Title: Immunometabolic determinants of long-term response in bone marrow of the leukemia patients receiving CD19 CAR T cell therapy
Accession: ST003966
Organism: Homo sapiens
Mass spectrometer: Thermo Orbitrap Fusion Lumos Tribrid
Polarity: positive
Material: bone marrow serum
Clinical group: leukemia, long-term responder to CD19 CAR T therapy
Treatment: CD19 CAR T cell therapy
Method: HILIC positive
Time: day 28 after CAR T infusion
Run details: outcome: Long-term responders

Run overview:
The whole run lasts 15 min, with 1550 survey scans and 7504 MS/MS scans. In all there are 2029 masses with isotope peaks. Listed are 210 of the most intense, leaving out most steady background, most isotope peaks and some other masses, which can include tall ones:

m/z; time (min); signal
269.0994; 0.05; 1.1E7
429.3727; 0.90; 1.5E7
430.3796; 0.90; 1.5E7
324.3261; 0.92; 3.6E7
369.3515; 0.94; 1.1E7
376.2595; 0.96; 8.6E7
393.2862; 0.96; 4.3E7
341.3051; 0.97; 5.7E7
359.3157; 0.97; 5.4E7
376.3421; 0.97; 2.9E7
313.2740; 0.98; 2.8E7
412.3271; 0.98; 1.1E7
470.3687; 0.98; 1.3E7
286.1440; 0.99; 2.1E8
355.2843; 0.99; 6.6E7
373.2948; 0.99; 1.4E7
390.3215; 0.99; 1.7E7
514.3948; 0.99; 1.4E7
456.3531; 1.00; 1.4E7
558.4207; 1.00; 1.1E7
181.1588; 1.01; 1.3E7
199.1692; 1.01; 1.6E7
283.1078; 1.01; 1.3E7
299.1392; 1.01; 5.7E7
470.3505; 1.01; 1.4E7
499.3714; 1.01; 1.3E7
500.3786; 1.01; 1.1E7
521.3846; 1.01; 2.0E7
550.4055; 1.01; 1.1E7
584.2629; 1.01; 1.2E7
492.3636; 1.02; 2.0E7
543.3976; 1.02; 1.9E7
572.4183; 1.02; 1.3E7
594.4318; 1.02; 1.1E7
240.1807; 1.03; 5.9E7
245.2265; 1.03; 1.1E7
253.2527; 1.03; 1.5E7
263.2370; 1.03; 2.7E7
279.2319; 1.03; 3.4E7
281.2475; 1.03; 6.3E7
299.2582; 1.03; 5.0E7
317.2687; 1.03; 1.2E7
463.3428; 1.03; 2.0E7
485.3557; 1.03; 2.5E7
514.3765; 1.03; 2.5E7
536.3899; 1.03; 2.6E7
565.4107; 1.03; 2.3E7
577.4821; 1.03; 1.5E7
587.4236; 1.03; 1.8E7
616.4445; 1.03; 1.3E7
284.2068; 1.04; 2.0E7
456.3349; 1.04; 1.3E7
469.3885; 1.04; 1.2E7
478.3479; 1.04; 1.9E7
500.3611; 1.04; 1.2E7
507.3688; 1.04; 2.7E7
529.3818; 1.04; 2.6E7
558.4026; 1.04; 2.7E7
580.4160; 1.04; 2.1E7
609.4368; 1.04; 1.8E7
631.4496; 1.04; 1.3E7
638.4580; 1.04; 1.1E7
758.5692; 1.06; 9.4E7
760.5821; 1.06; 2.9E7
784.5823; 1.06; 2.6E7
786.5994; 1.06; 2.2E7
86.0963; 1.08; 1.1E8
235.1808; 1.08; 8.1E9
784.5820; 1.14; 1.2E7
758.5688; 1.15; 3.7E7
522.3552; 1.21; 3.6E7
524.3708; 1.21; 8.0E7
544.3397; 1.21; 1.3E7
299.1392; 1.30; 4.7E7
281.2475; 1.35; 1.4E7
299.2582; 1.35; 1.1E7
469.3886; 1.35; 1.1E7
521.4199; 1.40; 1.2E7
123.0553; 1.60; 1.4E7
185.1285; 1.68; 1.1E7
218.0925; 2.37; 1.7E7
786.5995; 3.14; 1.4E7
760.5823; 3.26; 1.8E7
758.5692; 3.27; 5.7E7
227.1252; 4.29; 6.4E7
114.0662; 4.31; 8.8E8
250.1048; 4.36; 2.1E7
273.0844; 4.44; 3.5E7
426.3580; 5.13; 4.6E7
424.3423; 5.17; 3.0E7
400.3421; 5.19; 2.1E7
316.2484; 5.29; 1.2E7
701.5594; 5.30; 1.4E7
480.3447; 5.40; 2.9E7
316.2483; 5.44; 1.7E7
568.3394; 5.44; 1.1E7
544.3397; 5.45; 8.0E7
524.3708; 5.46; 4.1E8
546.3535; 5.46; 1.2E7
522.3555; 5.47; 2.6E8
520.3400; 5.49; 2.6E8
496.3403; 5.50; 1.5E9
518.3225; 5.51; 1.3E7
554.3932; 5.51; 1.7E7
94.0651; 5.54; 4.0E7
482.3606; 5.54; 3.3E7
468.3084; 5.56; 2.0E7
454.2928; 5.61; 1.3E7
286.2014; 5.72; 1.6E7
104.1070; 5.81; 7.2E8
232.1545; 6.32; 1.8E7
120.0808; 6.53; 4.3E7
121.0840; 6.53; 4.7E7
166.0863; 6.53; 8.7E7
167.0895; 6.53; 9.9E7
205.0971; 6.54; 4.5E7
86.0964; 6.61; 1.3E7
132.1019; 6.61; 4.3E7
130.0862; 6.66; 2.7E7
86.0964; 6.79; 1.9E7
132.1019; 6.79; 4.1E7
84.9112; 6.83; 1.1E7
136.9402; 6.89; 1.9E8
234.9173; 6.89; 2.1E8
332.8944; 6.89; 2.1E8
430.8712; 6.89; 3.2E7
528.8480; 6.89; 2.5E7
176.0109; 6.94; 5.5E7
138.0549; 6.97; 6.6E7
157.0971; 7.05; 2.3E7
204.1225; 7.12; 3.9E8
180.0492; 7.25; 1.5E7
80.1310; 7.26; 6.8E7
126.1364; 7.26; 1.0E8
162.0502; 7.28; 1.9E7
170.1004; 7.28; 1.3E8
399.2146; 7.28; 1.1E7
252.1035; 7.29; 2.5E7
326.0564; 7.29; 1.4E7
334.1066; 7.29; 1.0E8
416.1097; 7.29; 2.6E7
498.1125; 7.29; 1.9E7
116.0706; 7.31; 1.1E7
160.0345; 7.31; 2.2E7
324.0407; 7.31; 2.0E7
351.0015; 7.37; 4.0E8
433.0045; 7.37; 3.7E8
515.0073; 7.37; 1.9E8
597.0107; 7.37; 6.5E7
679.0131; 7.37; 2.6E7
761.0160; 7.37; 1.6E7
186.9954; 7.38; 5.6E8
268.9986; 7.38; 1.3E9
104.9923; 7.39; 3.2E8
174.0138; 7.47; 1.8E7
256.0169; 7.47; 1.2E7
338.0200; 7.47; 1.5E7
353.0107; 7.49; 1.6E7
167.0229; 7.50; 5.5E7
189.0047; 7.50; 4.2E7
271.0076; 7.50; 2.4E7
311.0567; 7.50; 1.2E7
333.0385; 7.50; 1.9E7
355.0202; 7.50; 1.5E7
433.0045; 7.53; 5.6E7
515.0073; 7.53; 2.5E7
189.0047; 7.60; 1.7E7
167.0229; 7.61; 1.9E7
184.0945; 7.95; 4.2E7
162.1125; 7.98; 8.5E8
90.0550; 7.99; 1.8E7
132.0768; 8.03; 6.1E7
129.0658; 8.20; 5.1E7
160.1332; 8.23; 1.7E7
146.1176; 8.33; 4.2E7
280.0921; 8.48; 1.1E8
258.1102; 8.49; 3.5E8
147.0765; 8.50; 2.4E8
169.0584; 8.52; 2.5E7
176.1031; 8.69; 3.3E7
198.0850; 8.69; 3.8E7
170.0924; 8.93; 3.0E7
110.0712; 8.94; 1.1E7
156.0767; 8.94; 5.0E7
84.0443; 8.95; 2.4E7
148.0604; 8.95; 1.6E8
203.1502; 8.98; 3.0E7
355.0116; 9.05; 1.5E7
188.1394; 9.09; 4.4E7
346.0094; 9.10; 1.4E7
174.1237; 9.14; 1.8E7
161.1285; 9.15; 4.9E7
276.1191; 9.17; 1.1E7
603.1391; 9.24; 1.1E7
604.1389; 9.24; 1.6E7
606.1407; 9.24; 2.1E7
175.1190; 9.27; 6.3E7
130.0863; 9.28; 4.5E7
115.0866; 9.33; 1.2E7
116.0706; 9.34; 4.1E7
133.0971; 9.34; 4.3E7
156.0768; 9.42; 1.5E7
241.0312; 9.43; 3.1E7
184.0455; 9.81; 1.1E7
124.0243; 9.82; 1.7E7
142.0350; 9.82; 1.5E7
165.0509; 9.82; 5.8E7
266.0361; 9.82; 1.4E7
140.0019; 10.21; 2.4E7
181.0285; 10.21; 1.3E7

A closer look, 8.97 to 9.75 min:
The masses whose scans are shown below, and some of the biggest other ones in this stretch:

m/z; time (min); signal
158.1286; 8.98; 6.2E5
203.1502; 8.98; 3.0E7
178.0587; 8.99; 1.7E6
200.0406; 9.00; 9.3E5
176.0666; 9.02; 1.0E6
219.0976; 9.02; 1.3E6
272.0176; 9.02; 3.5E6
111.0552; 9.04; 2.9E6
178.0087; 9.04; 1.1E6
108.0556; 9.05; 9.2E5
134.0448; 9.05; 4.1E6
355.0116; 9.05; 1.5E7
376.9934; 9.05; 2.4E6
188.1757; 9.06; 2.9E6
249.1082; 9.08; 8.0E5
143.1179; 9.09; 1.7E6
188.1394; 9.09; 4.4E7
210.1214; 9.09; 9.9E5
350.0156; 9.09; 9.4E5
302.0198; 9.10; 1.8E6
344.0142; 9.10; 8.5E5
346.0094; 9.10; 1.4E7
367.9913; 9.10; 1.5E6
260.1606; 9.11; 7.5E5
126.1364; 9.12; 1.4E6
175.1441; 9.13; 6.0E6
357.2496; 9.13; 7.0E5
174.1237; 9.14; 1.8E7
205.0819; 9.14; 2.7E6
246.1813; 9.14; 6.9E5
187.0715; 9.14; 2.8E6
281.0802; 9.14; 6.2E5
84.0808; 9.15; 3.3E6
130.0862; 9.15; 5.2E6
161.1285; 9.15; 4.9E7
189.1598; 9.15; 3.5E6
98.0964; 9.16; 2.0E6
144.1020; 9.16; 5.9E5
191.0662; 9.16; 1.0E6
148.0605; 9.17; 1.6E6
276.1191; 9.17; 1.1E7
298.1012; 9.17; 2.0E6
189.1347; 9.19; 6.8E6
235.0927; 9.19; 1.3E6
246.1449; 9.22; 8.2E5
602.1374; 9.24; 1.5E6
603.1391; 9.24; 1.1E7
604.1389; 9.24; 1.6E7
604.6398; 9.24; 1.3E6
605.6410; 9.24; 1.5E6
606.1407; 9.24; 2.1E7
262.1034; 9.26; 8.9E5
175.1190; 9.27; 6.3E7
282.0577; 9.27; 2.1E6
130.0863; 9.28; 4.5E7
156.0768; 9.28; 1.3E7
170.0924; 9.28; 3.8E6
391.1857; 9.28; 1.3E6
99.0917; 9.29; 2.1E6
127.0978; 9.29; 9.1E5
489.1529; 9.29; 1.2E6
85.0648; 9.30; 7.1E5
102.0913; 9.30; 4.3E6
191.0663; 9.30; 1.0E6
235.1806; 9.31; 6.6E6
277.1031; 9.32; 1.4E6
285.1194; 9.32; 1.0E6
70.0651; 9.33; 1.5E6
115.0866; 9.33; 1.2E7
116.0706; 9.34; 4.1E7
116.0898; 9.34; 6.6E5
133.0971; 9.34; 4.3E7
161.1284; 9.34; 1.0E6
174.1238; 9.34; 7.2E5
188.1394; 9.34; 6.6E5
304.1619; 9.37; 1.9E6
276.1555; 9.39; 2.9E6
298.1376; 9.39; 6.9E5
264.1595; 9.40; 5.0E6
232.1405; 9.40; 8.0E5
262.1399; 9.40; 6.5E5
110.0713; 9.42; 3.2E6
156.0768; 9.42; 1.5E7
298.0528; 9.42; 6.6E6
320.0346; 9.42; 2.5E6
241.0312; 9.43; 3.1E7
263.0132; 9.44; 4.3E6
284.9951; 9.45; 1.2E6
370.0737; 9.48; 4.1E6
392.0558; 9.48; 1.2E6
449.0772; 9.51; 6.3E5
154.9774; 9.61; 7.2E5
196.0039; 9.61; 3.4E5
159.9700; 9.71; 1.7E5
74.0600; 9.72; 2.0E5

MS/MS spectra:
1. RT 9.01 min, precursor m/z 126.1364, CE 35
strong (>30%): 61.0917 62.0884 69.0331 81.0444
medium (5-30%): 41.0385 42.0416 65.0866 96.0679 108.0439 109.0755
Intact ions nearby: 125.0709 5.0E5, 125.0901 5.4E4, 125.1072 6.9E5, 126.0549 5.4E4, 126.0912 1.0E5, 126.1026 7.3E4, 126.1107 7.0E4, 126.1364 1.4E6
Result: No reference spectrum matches. No confident formula.

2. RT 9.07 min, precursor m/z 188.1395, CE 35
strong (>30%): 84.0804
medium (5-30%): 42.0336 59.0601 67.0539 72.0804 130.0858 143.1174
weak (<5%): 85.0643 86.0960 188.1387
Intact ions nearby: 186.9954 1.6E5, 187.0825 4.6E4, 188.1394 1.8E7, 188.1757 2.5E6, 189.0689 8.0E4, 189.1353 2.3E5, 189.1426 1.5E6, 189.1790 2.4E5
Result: [M+H]+ of NIL (C8H17N3O2); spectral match. CC(N)=NCCCCC(N)C(=O)O.
Peak formulas, by exact mass:
188.1387 = C8H18N3O2+ (precursor)
143.1174 = C7H15N2O+
130.0858 = C6H12NO2+
86.0960 = C5H12N+
85.0643 = C5H9O+
84.0804 = C5H10N+
67.0539 = C5H7+
59.0601 = C2H7N2+
42.0336 = C2H4N+

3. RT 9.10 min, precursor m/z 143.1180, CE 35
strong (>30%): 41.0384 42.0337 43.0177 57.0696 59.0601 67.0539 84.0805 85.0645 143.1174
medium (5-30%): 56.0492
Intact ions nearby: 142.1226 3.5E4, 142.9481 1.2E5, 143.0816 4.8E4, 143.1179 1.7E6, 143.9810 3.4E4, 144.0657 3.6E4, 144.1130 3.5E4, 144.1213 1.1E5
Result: The ion is C7H15N2O+. Confidence 0.99.
Peak formulas, by exact mass:
143.1174 = C7H15N2O+ (precursor)
85.0645 = C5H9O+
84.0805 = C5H10N+
67.0539 = C5H7+
59.0601 = C2H7N2+
57.0696 = C4H9+
56.0492 = C3H6N+
43.0177 = C2H3O+
42.0337 = C2H4N+
41.0384 = C3H5+

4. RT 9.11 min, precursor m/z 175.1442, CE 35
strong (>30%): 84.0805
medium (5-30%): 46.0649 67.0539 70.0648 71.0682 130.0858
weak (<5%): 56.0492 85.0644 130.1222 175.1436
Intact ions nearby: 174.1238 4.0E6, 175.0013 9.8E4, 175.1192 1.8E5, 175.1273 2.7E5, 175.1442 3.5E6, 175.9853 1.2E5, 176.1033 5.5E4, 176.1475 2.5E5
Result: Level 2: N6,N6-Dimethyllysine | C8H18N2O2 | [M+H]+ | CN(C)CCCCC(N)C(=O)O. Class: Carboxylic acids and derivatives.
Peak formulas, by exact mass:
175.1436 = C8H19N2O2+ (precursor)
130.1222 = C7H16NO+
130.0858 = C6H12NO2+
85.0644 = C5H9O+
84.0805 = C5H10N+
67.0539 = C5H7+
56.0492 = C3H6N+
46.0649 = C2H8N+

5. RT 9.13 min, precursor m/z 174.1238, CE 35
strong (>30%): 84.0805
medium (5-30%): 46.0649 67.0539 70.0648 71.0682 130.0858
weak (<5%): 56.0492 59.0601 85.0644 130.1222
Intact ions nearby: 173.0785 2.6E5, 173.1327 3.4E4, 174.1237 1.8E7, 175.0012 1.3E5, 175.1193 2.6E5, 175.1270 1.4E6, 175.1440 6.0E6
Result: Ion C7H16N3O2+, likely [M+H]+ of C7H15N3O2; structure open. Confidence 0.78. Likely class: Carboxylic acids and derivatives.
Peak formulas, by exact mass:
130.0858 = C6H12NO2+
84.0805 = C5H10N+
70.0648 = C4H8N+
67.0539 = C5H7+
59.0601 = C2H7N2+
46.0649 = C2H8N+
Possible structures for C7H15N3O2 [M+H]+ (probability):
0.08 Indospicine, N=C(N)CCCCC(N)C(=O)O
0.05 NIO, CC(=N)NCCCC(N)C(=O)O
0.87 not listed

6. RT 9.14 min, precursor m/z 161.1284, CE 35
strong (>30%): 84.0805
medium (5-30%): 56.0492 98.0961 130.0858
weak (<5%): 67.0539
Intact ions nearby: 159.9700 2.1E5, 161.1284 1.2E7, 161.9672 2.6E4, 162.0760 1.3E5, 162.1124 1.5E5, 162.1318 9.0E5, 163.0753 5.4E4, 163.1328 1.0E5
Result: Putatively N-Methyllysine (C7H16N2O2, [M+H]+): CNCCCCC(N)C(=O)O Regioisomers cannot be ruled out by MS2. Class: Carboxylic acids and derivatives.
Peak formulas, by exact mass:
130.0858 = C6H12NO2+
98.0961 = C6H12N+
84.0805 = C5H10N+
67.0539 = C5H7+
56.0492 = C3H6N+

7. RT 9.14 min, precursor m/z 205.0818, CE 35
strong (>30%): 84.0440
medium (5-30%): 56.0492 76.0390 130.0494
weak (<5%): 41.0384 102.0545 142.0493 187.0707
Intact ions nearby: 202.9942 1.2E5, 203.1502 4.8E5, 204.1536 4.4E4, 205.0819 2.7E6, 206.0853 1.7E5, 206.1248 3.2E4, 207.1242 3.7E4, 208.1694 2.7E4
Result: Level 2: Glutamylglycine | C7H12N2O5 | [M+H]+ | NC(CCC(=O)NCC(=O)O)C(=O)O.
Peak formulas, by exact mass:
142.0493 = C6H8NO3+
130.0494 = C5H8NO3+
102.0545 = C4H8NO2+
84.0440 = C4H6NO+
76.0390 = C2H6NO2+
56.0492 = C3H6N+
41.0384 = C3H5+

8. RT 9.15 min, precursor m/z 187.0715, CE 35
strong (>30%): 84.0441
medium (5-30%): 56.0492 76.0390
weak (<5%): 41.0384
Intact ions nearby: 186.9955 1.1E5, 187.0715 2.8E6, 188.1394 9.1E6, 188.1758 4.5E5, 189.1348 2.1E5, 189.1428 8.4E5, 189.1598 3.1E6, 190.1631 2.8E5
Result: Elutes with scan 7, and the two masses fit one molecule, C7H12N2O5, as [M+H]+ there and [M+H-H2O]+ here. The ion is then C7H11N2O4+.
Peak formulas, by exact mass:
84.0441 = C4H6NO+
76.0390 = C2H6NO2+
56.0492 = C3H6N+
41.0384 = C3H5+
Possible structures (probability):
0.12 NC(CCC(=O)O)C(=O)NCC(=O)O as [M+H-H2O]+
0.08 Pyroglutamylglycine, O=C(O)CNC(=O)C1CCC(O)=N1 as [M+H]+
0.80 not listed

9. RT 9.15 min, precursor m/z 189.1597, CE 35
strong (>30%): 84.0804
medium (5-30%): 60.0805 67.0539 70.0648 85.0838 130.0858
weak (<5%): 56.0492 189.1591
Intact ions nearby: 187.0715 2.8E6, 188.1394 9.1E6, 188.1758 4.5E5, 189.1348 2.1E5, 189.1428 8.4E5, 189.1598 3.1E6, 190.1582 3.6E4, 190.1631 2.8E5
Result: [M+H]+ of Nepsilon,nepsilon,nepsilon-trimethyllysine (C9H20N2O2); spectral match. C[N+](C)(C)CCCCC(N)C(=O)[O-].
Peak formulas, by exact mass:
189.1591 = C9H21N2O2+ (precursor)
130.0858 = C6H12NO2+
84.0804 = C5H10N+
67.0539 = C5H7+
60.0805 = C3H10N+ protonated trimethylamine
56.0492 = C3H6N+

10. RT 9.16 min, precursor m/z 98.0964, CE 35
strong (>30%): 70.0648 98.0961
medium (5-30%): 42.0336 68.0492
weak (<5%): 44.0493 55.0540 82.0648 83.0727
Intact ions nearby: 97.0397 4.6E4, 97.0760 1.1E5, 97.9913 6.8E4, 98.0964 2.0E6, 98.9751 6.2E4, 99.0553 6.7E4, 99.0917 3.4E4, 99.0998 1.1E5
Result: The ion is C6H12N+. Confidence 1.00.
Peak formulas, by exact mass:
98.0961 = C6H12N+ (precursor)
70.0648 = C4H8N+
68.0492 = C4H6N+
42.0336 = C2H4N+

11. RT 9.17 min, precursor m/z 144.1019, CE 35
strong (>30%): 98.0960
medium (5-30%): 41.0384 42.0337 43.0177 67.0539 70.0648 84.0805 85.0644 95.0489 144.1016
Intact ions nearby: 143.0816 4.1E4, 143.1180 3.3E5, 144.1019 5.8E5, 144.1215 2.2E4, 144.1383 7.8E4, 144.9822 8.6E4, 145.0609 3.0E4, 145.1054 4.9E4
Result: The ion is C7H14NO2+. Confidence 1.00. Likely class: Carboxylic acids and derivatives.
Peak formulas, by exact mass:
144.1016 = C7H14NO2+ (precursor)
98.0960 = C6H12N+
95.0489 = C6H7O+
85.0644 = C5H9O+
84.0805 = C5H10N+
70.0648 = C4H8N+
67.0539 = C5H7+
43.0177 = C2H3O+
42.0337 = C2H4N+
41.0384 = C3H5+

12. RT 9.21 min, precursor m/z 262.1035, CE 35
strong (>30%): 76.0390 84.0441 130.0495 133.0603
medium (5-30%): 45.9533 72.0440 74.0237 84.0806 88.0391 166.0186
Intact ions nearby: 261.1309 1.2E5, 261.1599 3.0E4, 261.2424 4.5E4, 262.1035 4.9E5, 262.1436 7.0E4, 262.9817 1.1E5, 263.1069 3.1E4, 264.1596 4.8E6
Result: Ion C9H16N3O6+, likely [M+H]+ of C9H15N3O6; structure open. Confidence 0.98. Likely class: Carboxylic acids and derivatives.
Peak formulas, by exact mass:
133.0603 = C4H9N2O3+
130.0495 = C5H8NO3+
88.0391 = C3H6NO2+
84.0806 = C5H10N+
84.0441 = C4H6NO+
76.0390 = C2H6NO2+
74.0237 = C2H4NO2+
72.0440 = C3H6NO+
Possible structures for C9H15N3O6 [M+H]+ (probability):
0.45 NC(CCC(=O)NCC(=O)NCC(=O)O)C(=O)O
0.55 not listed

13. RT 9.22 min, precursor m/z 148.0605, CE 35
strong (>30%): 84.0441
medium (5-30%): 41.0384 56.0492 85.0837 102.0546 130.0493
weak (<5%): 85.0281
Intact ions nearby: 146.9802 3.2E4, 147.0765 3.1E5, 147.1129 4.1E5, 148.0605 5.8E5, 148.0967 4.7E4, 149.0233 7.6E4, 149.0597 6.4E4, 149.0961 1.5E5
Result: Neutral formula C5H9NO4 ([M+H]+); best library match glutamic acid, SMILES OC(=O)CCC(N)C(=O)O. (Organic acids and derivatives > Carboxylic acids and derivatives).
Peak formulas, by exact mass:
102.0546 = C4H8NO2+
85.0281 = C4H5O2+
84.0441 = C4H6NO+
56.0492 = C3H6N+
41.0384 = C3H5+

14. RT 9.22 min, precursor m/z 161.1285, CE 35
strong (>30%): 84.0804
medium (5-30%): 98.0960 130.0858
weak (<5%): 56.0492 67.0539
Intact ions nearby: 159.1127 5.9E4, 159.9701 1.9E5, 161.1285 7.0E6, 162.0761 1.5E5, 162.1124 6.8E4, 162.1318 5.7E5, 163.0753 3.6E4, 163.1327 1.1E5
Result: Putatively N-Methyllysine (C7H16N2O2, [M+H]+): CNCCCCC(N)C(=O)O. Class: Carboxylic acids and derivatives.
Peak formulas, by exact mass:
130.0858 = C6H12NO2+
98.0960 = C6H12N+
84.0804 = C5H10N+
67.0539 = C5H7+
56.0492 = C3H6N+

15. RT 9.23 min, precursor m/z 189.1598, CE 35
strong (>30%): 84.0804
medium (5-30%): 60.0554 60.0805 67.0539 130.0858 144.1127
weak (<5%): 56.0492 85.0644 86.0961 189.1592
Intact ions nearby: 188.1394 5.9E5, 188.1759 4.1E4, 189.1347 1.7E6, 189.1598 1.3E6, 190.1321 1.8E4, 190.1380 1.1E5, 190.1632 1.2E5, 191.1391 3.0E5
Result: Putatively Nepsilon,nepsilon,nepsilon-trimethyllysine (C9H20N2O2, [M+H]+): C[N+](C)(C)CCCCC(N)C(=O)[O-]. (Organic acids and derivatives > Carboxylic acids and derivatives).
Peak formulas, by exact mass:
189.1592 = C9H21N2O2+ (precursor)
130.0858 = C6H12NO2+
86.0961 = C5H12N+
85.0644 = C5H9O+
84.0804 = C5H10N+
67.0539 = C5H7+
60.0805 = C3H10N+ protonated trimethylamine
56.0492 = C3H6N+

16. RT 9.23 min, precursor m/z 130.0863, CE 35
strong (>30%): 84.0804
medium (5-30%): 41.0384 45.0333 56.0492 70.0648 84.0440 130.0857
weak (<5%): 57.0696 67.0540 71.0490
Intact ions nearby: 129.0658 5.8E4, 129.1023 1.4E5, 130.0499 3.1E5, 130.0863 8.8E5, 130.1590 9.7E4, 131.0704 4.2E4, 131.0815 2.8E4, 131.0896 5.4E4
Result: The ion is C6H12NO2+. Confidence 1.00. Likely class: Carboxylic acids and derivatives.
Peak formulas, by exact mass:
130.0857 = C6H12NO2+ (precursor)
84.0804 = C5H10N+
84.0440 = C4H6NO+
70.0648 = C4H8N+
57.0696 = C4H9+
56.0492 = C3H6N+
45.0333 = C2H5O+
41.0384 = C3H5+

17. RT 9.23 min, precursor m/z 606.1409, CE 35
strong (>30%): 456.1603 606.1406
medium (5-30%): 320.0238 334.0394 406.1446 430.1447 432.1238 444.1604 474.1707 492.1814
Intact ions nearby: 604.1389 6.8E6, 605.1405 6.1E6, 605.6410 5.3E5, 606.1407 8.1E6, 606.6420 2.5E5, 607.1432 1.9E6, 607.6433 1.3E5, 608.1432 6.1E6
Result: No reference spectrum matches. Tentative formulas, best first: C22H28N3O17+, score 0.23.

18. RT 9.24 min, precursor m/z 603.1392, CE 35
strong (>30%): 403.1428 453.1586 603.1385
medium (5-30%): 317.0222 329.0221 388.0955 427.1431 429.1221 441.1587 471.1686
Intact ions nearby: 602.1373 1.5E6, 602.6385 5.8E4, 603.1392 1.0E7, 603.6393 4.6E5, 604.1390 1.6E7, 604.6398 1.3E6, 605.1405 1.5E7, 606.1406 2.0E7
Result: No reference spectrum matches. No confident formula.

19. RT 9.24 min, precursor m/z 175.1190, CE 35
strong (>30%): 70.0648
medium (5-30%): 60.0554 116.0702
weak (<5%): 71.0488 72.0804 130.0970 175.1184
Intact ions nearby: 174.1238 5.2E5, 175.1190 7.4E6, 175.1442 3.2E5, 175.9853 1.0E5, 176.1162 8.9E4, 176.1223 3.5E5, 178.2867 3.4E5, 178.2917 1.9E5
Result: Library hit: Arginine; C6H14N4O2; [M+H]+; N=C(N)NCCCC(N)C(=O)O. Belongs to Organic acids and derivatives / Carboxylic acids and derivatives.
Peak formulas, by exact mass:
175.1184 = C6H15N4O2+ (precursor)
130.0970 = C5H12N3O+
116.0702 = C5H10NO2+
72.0804 = C4H10N+
71.0488 = C4H7O+
70.0648 = C4H8N+

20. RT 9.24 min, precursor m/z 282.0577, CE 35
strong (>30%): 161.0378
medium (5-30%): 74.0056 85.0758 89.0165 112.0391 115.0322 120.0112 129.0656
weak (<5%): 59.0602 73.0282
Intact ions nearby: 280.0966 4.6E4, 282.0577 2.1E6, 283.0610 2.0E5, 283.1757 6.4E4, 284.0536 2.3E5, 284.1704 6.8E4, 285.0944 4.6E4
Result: Ion C8H16N3O4S2+, likely [M+H]+ of C8H15N3O4S2; structure open. Confidence 0.99. Likely class: Carboxylic acids and derivatives.
Peak formulas, by exact mass:
161.0378 = C5H9N2O2S+
129.0656 = C5H9N2O2+
120.0112 = C3H6NO2S+
115.0322 = C4H7N2S+
112.0391 = C5H6NO2+
89.0165 = C2H5N2S+
85.0758 = C4H9N2+
74.0056 = C2H4NS+
73.0282 = C3H5O2+
59.0602 = C2H7N2+
Possible structures for C8H15N3O4S2 [M+H]+ (probability):
0.18 CC(N)=NC(CSSCC(N)C(=O)O)C(=O)O (in silico)
0.06 NC=CC(N)(CSSCC(N)C(=O)O)C(=O)O
0.76 not listed

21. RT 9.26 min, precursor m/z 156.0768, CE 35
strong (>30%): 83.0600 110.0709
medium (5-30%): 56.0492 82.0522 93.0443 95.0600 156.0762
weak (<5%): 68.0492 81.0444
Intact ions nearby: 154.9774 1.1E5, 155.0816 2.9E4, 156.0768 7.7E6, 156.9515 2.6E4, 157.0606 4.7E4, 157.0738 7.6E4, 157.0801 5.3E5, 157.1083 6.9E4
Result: C6H9N3O2, seen as [M+H]+. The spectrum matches histidine, NC(Cc1cnc[nH]1)C(=O)O (MSI level 2). No standard was run, so an isomer is possible. Belongs to Organic acids and derivatives > Carboxylic acids and derivatives.
Peak formulas, by exact mass:
156.0762 = C6H10N3O2+ (precursor)
110.0709 = C5H8N3+ histidine immonium
95.0600 = C5H7N2+
93.0443 = C5H5N2+
83.0600 = C4H7N2+
81.0444 = C4H5N2+
68.0492 = C4H6N+
56.0492 = C3H6N+

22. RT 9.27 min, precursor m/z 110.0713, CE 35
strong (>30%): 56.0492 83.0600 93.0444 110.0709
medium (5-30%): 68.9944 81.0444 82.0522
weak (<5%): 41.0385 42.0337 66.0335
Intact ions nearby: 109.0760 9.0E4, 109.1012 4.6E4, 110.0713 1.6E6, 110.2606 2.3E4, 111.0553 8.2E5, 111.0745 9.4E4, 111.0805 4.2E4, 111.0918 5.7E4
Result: The ion is C5H8N3+. May be an in-source fragment. Confidence 1.00.
Peak formulas, by exact mass:
110.0709 = C5H8N3+ (precursor)
93.0444 = C5H5N2+
83.0600 = C4H7N2+
81.0444 = C4H5N2+
56.0492 = C3H6N+
41.0385 = C3H5+

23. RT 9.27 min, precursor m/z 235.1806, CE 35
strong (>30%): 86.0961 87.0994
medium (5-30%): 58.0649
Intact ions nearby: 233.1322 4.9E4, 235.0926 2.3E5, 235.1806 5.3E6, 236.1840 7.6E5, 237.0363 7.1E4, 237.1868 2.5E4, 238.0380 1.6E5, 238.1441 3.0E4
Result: Ion C14H23N2O+, likely [M+H]+ of C14H22N2O; structure open. Confidence 0.99.
Peak formulas, by exact mass:
86.0961 = C5H12N+
58.0649 = C3H8N+

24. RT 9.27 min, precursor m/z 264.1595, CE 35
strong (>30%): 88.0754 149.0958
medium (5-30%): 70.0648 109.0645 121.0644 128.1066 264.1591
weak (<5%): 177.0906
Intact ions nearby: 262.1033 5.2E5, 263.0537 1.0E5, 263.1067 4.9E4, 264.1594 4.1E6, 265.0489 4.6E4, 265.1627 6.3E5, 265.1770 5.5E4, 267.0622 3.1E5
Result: The ion is C15H22NO3+. Confidence 1.00. Likely class: Organooxygen compounds.
Peak formulas, by exact mass:
264.1591 = C15H22NO3+ (precursor)
149.0958 = C10H13O+
128.1066 = C7H14NO+
121.0644 = C8H9O+
109.0645 = C7H9O+
88.0754 = C4H10NO+
70.0648 = C4H8N+

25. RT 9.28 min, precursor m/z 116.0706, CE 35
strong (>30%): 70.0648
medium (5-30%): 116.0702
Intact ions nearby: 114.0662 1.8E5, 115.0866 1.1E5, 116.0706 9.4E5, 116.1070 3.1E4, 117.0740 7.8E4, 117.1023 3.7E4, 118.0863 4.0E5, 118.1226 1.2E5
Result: The ion is C5H10NO2+. This ion alone may not settle the call. Confidence 0.98.
Peak formulas, by exact mass:
116.0702 = C5H10NO2+ (precursor)
70.0648 = C4H8N+

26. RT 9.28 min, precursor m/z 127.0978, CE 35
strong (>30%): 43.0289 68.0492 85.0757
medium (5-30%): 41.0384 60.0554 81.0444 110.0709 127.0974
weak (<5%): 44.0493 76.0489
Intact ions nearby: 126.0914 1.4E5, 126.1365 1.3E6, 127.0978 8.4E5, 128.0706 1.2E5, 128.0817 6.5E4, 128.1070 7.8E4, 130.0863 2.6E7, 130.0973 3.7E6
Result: Ion C5H11N4+, likely [M+H]+ of C5H10N4; structure open. Confidence 0.98. Likely class: Organonitrogen compounds.
Peak formulas, by exact mass:
127.0974 = C5H11N4+ (precursor)
110.0709 = C5H8N3+
85.0757 = C4H9N2+
81.0444 = C4H5N2+
68.0492 = C4H6N+
44.0493 = C2H6N+
41.0384 = C3H5+
Possible structures for C5H10N4 [M+H]+ (probability):
0.50 2-(3-cyanopropyl)guanidine, N#CCCCN=C(N)N
0.03 CC1CC=NN1C(=N)N (in silico)
0.47 not listed

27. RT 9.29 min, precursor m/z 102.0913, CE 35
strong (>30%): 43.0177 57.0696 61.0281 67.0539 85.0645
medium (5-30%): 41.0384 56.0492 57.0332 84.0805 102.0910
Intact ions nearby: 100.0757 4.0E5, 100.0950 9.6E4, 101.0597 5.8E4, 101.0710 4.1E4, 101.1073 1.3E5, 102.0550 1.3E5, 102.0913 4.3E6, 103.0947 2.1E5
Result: The ion is C5H12NO+. May be an in-source fragment. Confidence 1.00.
Peak formulas, by exact mass:
102.0910 = C5H12NO+ (precursor)
85.0645 = C5H9O+
84.0805 = C5H10N+
67.0539 = C5H7+
57.0696 = C4H9+
57.0332 = C3H5O+
56.0492 = C3H6N+
43.0177 = C2H3O+
41.0384 = C3H5+

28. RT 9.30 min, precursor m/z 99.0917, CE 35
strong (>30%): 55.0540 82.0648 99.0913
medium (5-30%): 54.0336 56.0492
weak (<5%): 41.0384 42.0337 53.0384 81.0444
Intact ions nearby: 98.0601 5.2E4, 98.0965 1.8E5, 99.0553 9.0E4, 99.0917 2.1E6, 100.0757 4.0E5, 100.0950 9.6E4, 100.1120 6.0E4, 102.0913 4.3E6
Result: The ion is C5H11N2+. Confidence 1.00. Likely class: Organonitrogen compounds.
Peak formulas, by exact mass:
99.0913 = C5H11N2+ (precursor)
82.0648 = C5H8N+
56.0492 = C3H6N+
55.0540 = C4H7+
54.0336 = C3H4N+
Possible structures for C5H10N2 [M+H]+ (probability):
0.44 5-aminopentanenitrile, N#CCCCCN
0.56 not listed

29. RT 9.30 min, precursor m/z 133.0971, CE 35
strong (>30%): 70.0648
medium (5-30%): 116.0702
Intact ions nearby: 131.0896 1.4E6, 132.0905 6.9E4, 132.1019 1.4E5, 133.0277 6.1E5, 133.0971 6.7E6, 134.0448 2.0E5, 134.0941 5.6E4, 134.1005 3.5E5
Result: Likely Ornithine, NCCCC(N)C(=O)O (C5H12N2O2, [M+H]+). Confidence 0.83. Likely class: Carboxylic acids and derivatives.
Peak formulas, by exact mass:
116.0702 = C5H10NO2+
70.0648 = C4H8N+
Possible structures for C5H12N2O2 [M+H]+ (probability):
0.83 Ornithine, NCCCC(N)C(=O)O
0.17 not listed

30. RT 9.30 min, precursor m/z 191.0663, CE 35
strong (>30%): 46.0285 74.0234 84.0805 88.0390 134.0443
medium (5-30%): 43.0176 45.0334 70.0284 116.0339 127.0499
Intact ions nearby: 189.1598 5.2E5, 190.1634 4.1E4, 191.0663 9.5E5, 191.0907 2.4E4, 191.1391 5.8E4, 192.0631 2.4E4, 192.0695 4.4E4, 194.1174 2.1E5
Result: Ion C6H11N2O5+, likely [M+H]+ of C6H10N2O5; structure open. Confidence 0.97. Likely class: Carboxylic acids and derivatives.
Peak formulas, by exact mass:
134.0443 = C4H8NO4+
127.0499 = C5H7N2O2+
116.0339 = C4H6NO3+
88.0390 = C3H6NO2+
84.0805 = C5H10N+
74.0234 = C2H4NO2+
70.0284 = C3H4NO+
46.0285 = CH4NO+
45.0334 = C2H5O+
43.0176 = C2H3O+
Possible structures for C6H10N2O5 [M+H]+ (probability):
0.23 Glycyl-dl-aspartic acid, NCC(=O)NC(CC(=O)O)C(=O)O
0.10 2-amino-4-(2-aminoacetyl)oxy-4-oxobutanoic acid, NCC(=O)OC(=O)CC(N)C(=O)O
0.67 not listed

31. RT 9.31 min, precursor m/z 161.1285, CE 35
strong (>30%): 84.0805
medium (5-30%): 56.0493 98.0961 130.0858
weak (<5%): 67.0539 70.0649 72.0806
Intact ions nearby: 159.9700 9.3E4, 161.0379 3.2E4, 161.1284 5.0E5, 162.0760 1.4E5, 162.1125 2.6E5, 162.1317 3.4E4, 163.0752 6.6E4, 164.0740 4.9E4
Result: Putatively N-Methyllysine (C7H16N2O2, [M+H]+): CNCCCCC(N)C(=O)O.
Peak formulas, by exact mass:
130.0858 = C6H12NO2+
98.0961 = C6H12N+
84.0805 = C5H10N+
70.0649 = C4H8N+
67.0539 = C5H7+
56.0493 = C3H6N+

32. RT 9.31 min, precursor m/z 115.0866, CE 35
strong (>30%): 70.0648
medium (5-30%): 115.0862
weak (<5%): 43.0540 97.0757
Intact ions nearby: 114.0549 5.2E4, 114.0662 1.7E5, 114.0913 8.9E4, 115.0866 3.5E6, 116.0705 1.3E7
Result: The ion is C5H11N2O+. Confidence 1.00. Likely class: Carboxylic acids and derivatives.
Peak formulas, by exact mass:
115.0862 = C5H11N2O+ (precursor)
70.0648 = C4H8N+

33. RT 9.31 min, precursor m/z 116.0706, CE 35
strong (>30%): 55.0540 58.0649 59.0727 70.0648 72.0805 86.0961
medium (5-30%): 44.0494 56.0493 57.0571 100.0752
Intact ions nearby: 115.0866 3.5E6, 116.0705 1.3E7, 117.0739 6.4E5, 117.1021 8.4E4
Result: Elutes with scan 29, and the two masses fit one molecule, C5H12N2O2, as [M+H]+ there and [M+H-NH3]+ here. The ion is then C5H10NO2+.
Peak formulas, by exact mass:
72.0805 = C4H10N+
70.0648 = C4H8N+
58.0649 = C3H8N+
56.0493 = C3H6N+
55.0540 = C4H7+
44.0494 = C2H6N+

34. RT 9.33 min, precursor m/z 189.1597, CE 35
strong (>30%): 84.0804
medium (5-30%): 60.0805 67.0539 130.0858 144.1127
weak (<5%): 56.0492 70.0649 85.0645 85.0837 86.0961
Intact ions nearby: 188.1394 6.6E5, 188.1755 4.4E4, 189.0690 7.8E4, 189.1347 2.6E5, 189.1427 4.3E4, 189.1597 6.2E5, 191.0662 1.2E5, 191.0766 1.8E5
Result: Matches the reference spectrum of Nepsilon,nepsilon,nepsilon-trimethyllysine. Formula C9H20N2O2, ion [M+H]+, structure C[N+](C)(C)CCCCC(N)C(=O)[O-]. (Carboxylic acids and derivatives).
Peak formulas, by exact mass:
130.0858 = C6H12NO2+
86.0961 = C5H12N+
85.0645 = C5H9O+
84.0804 = C5H10N+
67.0539 = C5H7+
60.0805 = C3H10N+ protonated trimethylamine
56.0492 = C3H6N+

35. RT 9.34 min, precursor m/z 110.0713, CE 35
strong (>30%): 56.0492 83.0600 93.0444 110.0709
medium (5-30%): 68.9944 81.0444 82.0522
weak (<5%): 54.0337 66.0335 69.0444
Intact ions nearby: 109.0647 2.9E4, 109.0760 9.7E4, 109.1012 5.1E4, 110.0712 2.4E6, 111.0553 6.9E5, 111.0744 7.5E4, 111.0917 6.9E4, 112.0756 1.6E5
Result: The ion is C5H8N3+. May be an in-source fragment. Confidence 1.00.
Peak formulas, by exact mass:
110.0709 = C5H8N3+ (precursor)
93.0444 = C5H5N2+
83.0600 = C4H7N2+
81.0444 = C4H5N2+
56.0492 = C3H6N+

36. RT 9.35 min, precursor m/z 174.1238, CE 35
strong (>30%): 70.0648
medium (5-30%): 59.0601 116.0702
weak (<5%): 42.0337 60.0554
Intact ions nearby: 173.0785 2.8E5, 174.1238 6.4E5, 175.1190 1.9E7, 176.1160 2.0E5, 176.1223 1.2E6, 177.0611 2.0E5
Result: C7H15N3O2, seen as [M+H]+. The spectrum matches NIO, NC(C)=NCCCC(N)C(=O)O (MSI level 2). Compound class: Organic acids and derivatives / Carboxylic acids and derivatives.
Peak formulas, by exact mass:
116.0702 = C5H10NO2+
70.0648 = C4H8N+
59.0601 = C2H7N2+
42.0337 = C2H4N+

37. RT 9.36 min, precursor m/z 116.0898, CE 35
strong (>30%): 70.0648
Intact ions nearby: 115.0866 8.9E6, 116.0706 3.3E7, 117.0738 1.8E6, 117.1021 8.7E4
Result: The ion is C5H11N2O+. Confidence 0.95. Likely class: Carboxylic acids and derivatives. The selected precursor is its M+1 isotope peak. The spectrum may be mixed.

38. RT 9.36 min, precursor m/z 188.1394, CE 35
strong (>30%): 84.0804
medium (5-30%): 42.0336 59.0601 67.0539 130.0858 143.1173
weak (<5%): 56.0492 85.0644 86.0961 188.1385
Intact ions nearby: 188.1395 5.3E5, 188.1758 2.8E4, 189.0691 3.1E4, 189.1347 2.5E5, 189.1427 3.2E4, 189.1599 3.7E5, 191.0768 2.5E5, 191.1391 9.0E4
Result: C8H17N3O2, seen as [M+H]+. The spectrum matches NIL, CC(N)=NCCCCC(N)C(=O)O (MSI level 2). Isomers are not excluded.
Peak formulas, by exact mass:
188.1385 = C8H18N3O2+ (precursor)
143.1173 = C7H15N2O+
130.0858 = C6H12NO2+
86.0961 = C5H12N+
85.0644 = C5H9O+
84.0804 = C5H10N+
67.0539 = C5H7+
59.0601 = C2H7N2+
42.0336 = C2H4N+

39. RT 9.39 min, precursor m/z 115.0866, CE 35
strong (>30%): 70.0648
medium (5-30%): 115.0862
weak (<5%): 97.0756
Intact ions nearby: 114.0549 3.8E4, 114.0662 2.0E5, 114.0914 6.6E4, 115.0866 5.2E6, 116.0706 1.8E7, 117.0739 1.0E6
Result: The ion is C5H11N2O+. Confidence 1.00.
Peak formulas, by exact mass:
115.0862 = C5H11N2O+ (precursor)
70.0648 = C4H8N+

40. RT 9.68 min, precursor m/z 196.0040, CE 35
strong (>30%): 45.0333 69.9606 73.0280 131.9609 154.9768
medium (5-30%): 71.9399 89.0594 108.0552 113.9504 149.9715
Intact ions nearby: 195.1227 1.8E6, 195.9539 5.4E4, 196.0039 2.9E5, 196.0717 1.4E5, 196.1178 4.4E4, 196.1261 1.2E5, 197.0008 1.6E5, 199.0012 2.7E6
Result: Likely inorganic or metal-containing ion. Confidence 0.80. The spectrum may be mixed.

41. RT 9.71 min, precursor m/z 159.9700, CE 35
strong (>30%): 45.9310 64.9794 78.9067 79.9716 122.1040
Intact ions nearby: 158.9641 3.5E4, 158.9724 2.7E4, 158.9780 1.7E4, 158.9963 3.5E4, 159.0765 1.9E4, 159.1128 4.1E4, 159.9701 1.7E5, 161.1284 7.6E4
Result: Likely inorganic or metal-containing ion. Confidence 0.65.

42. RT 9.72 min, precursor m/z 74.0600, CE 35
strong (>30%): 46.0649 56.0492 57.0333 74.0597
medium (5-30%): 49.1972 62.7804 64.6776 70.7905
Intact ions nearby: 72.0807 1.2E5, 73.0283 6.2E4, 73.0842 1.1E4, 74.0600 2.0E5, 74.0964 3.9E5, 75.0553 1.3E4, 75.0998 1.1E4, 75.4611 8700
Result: Ion C3H8NO+, likely [M+H]+ of C3H7NO; structure open. Confidence 0.89. The spectrum may be mixed.
Peak formulas, by exact mass:
74.0597 = C3H8NO+ (precursor)
57.0333 = C3H5O+
56.0492 = C3H6N+
46.0649 = C2H8N+
Possible structures for C3H7NO [M+H]+ (probability):
0.22 Aminoacetone, CC(=O)CN
0.09 Propanamide, CCC(N)=O
0.03 2-aminoprop-2-en-1-ol, C=C(N)CO
0.66 not listed

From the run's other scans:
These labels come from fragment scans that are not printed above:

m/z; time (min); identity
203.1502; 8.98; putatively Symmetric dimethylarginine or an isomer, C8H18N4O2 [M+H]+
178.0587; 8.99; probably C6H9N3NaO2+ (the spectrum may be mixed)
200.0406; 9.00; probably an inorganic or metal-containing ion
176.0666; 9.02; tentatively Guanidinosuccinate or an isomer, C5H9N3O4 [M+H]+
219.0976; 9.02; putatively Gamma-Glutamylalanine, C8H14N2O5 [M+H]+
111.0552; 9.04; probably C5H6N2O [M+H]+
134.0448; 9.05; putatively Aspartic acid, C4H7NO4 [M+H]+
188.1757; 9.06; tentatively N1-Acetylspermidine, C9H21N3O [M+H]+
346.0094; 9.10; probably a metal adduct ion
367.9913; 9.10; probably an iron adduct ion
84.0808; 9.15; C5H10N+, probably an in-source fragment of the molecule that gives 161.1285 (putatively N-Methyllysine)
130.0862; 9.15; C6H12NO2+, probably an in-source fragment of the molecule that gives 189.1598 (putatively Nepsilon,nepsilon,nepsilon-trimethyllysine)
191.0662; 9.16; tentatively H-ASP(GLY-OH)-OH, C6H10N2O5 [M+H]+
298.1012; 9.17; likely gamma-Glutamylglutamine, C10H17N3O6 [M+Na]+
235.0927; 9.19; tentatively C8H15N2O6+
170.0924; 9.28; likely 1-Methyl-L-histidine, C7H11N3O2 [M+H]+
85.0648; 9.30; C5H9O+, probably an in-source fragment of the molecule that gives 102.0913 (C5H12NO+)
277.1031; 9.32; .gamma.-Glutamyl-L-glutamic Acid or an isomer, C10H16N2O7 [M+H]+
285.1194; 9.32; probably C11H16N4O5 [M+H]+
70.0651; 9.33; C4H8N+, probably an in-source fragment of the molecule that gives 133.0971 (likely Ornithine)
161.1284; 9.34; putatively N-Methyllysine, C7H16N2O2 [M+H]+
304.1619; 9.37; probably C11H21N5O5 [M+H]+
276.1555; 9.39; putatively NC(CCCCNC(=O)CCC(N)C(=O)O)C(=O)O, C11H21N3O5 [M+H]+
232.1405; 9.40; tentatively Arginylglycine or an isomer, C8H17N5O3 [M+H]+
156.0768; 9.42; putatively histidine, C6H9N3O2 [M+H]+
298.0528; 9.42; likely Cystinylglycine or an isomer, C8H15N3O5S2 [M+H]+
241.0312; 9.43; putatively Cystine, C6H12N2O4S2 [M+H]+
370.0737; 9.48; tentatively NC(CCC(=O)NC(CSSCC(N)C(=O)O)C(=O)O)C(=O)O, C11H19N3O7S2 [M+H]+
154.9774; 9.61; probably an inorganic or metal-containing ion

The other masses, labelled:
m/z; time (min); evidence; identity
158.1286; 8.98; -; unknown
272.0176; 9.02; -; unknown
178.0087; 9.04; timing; probably [M+2Na-H]+ of the molecule that gives 134.0448 (putatively Aspartic acid)
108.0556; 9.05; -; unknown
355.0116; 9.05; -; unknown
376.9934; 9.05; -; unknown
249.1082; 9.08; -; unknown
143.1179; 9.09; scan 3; C7H15N2O+
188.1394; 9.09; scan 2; putatively NIL, C8H17N3O2 [M+H]+
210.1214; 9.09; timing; probably [M+Na]+ of the molecule that gives 188.1394 (putatively NIL)
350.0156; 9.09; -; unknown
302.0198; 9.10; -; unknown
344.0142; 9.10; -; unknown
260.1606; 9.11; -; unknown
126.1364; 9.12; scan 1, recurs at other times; unknown (perhaps background, or a peak's tail)
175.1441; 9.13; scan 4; putatively N6,N6-Dimethyllysine, C8H18N2O2 [M+H]+
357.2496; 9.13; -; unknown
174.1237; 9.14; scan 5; probably C7H15N3O2 [M+H]+
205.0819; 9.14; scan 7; putatively Glutamylglycine, C7H12N2O5 [M+H]+
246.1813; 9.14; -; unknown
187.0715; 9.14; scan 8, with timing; probably [M+H-H2O]+ of the molecule that gives 205.0819 (putatively Glutamylglycine)
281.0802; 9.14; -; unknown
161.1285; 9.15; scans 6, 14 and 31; putatively N-Methyllysine, C7H16N2O2 [M+H]+
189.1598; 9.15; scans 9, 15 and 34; putatively Nepsilon,nepsilon,nepsilon-trimethyllysine, C9H20N2O2 [M+H]+
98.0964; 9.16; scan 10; C6H12N+
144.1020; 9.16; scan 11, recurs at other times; C7H14NO2+ (perhaps background, or a peak's tail)
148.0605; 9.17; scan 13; putatively glutamic acid, C5H9NO4 [M+H]+
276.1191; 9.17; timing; probably [M+H]+ of the molecule that gives 298.1012 (likely gamma-Glutamylglutamine)
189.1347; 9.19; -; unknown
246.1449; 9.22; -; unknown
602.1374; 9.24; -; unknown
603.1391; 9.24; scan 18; unknown
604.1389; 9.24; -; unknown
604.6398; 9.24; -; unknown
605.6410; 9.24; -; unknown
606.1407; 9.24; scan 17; unknown
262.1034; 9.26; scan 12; probably C9H15N3O6 [M+H]+
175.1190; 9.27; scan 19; putatively Arginine, C6H14N4O2 [M+H]+
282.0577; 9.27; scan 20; probably C8H15N3O4S2 [M+H]+
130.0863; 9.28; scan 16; C6H12NO2+
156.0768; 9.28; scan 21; putatively histidine, C6H9N3O2 [M+H]+
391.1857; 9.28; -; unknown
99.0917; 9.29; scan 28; C5H11N2+
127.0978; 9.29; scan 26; probably C5H10N4 [M+H]+
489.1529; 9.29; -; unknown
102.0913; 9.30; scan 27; C5H12NO+
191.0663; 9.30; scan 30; probably C6H10N2O5 [M+H]+
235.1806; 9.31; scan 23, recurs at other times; probably C14H22N2O [M+H]+ (perhaps background, or a peak's tail)
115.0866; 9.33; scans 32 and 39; C5H11N2O+
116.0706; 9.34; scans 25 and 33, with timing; probably [M+H-NH3]+ of the molecule that gives 133.0971 (likely Ornithine)
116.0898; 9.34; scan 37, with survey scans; probably an isotope peak of 115.0866
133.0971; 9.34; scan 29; likely Ornithine, C5H12N2O2 [M+H]+
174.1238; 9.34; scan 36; putatively NIO, C7H15N3O2 [M+H]+
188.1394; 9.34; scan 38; putatively NIL, C8H17N3O2 [M+H]+
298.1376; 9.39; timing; probably [M+Na]+ of the molecule that gives 276.1555 (putatively NC(CCCCNC(=O)CCC(N)C(=O)O)C(=O)O)
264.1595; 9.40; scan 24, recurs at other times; C15H22NO3+ (perhaps background, or a peak's tail)
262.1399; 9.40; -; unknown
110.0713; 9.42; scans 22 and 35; C5H8N3+
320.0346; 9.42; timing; probably [M+Na]+ of the molecule that gives 298.0528 (likely Cystinylglycine or an isomer)
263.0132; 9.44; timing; probably [M+Na]+ of the molecule that gives 241.0312 (putatively Cystine)
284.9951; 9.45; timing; probably [M+2Na-H]+ of the molecule that gives 241.0312 (putatively Cystine)
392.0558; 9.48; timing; probably [M+Na]+ of the molecule that gives 370.0737 (tentatively NC(CCC(=O)NC(CSSCC(N)C(=O)O)C(=O)O)C(=O)O)
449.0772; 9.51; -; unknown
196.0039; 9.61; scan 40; probably an inorganic or metal-containing ion
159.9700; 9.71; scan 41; probably an inorganic or metal-containing ion
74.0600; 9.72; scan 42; probably C3H7NO [M+H]+ (the spectrum may be mixed)

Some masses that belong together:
- At 9.05 min, 2 masses probably come from one molecule, putatively Aspartic acid (C4H7NO4): 134.0448 [M+H]+ and 178.0087 [M+2Na-H]+.
- At 9.09 min, 2 masses probably come from one molecule, putatively NIL (C8H17N3O2): 188.1394 [M+H]+ and 210.1214 [M+Na]+.
- At 9.14 min, 2 masses probably come from one molecule, putatively Glutamylglycine (C7H12N2O5): 205.0819 [M+H]+ and 187.0715 [M+H-H2O]+.
- At 9.15 min, 2 masses probably come from one molecule, putatively N-Methyllysine (C7H16N2O2): 161.1285 [M+H]+ and 84.0808 fragment.
- At 9.15 min, 2 masses probably come from one molecule, putatively Nepsilon,nepsilon,nepsilon-trimethyllysine (C9H20N2O2): 189.1598 [M+H]+ and 130.0862 fragment.
- At 9.17 min, 2 masses probably come from one molecule, likely gamma-Glutamylglutamine (C10H17N3O6): 298.1012 [M+Na]+ and 276.1191 [M+H]+.
- At 9.34 min, 3 masses probably come from one molecule, likely Ornithine (C5H12N2O2): 133.0971 [M+H]+, 116.0706 [M+H-NH3]+ and 70.0651 fragment.
- At 9.39 min, 2 masses probably come from one molecule, putatively NC(CCCCNC(=O)CCC(N)C(=O)O)C(=O)O (C11H21N3O5): 276.1555 [M+H]+ and 298.1376 [M+Na]+.
- At 9.42 min, 2 masses probably come from one molecule, likely Cystinylglycine or an isomer (C8H15N3O5S2): 298.0528 [M+H]+ and 320.0346 [M+Na]+.
- At 9.43 min, 3 masses probably come from one molecule, putatively Cystine (C6H12N2O4S2): 241.0312 [M+H]+, 263.0132 [M+Na]+ and 284.9951 [M+2Na-H]+.
- At 9.48 min, 2 masses probably come from one molecule, tentatively NC(CCC(=O)NC(CSSCC(N)C(=O)O)C(=O)O)C(=O)O (C11H19N3O7S2): 370.0737 [M+H]+ and 392.0558 [M+Na]+.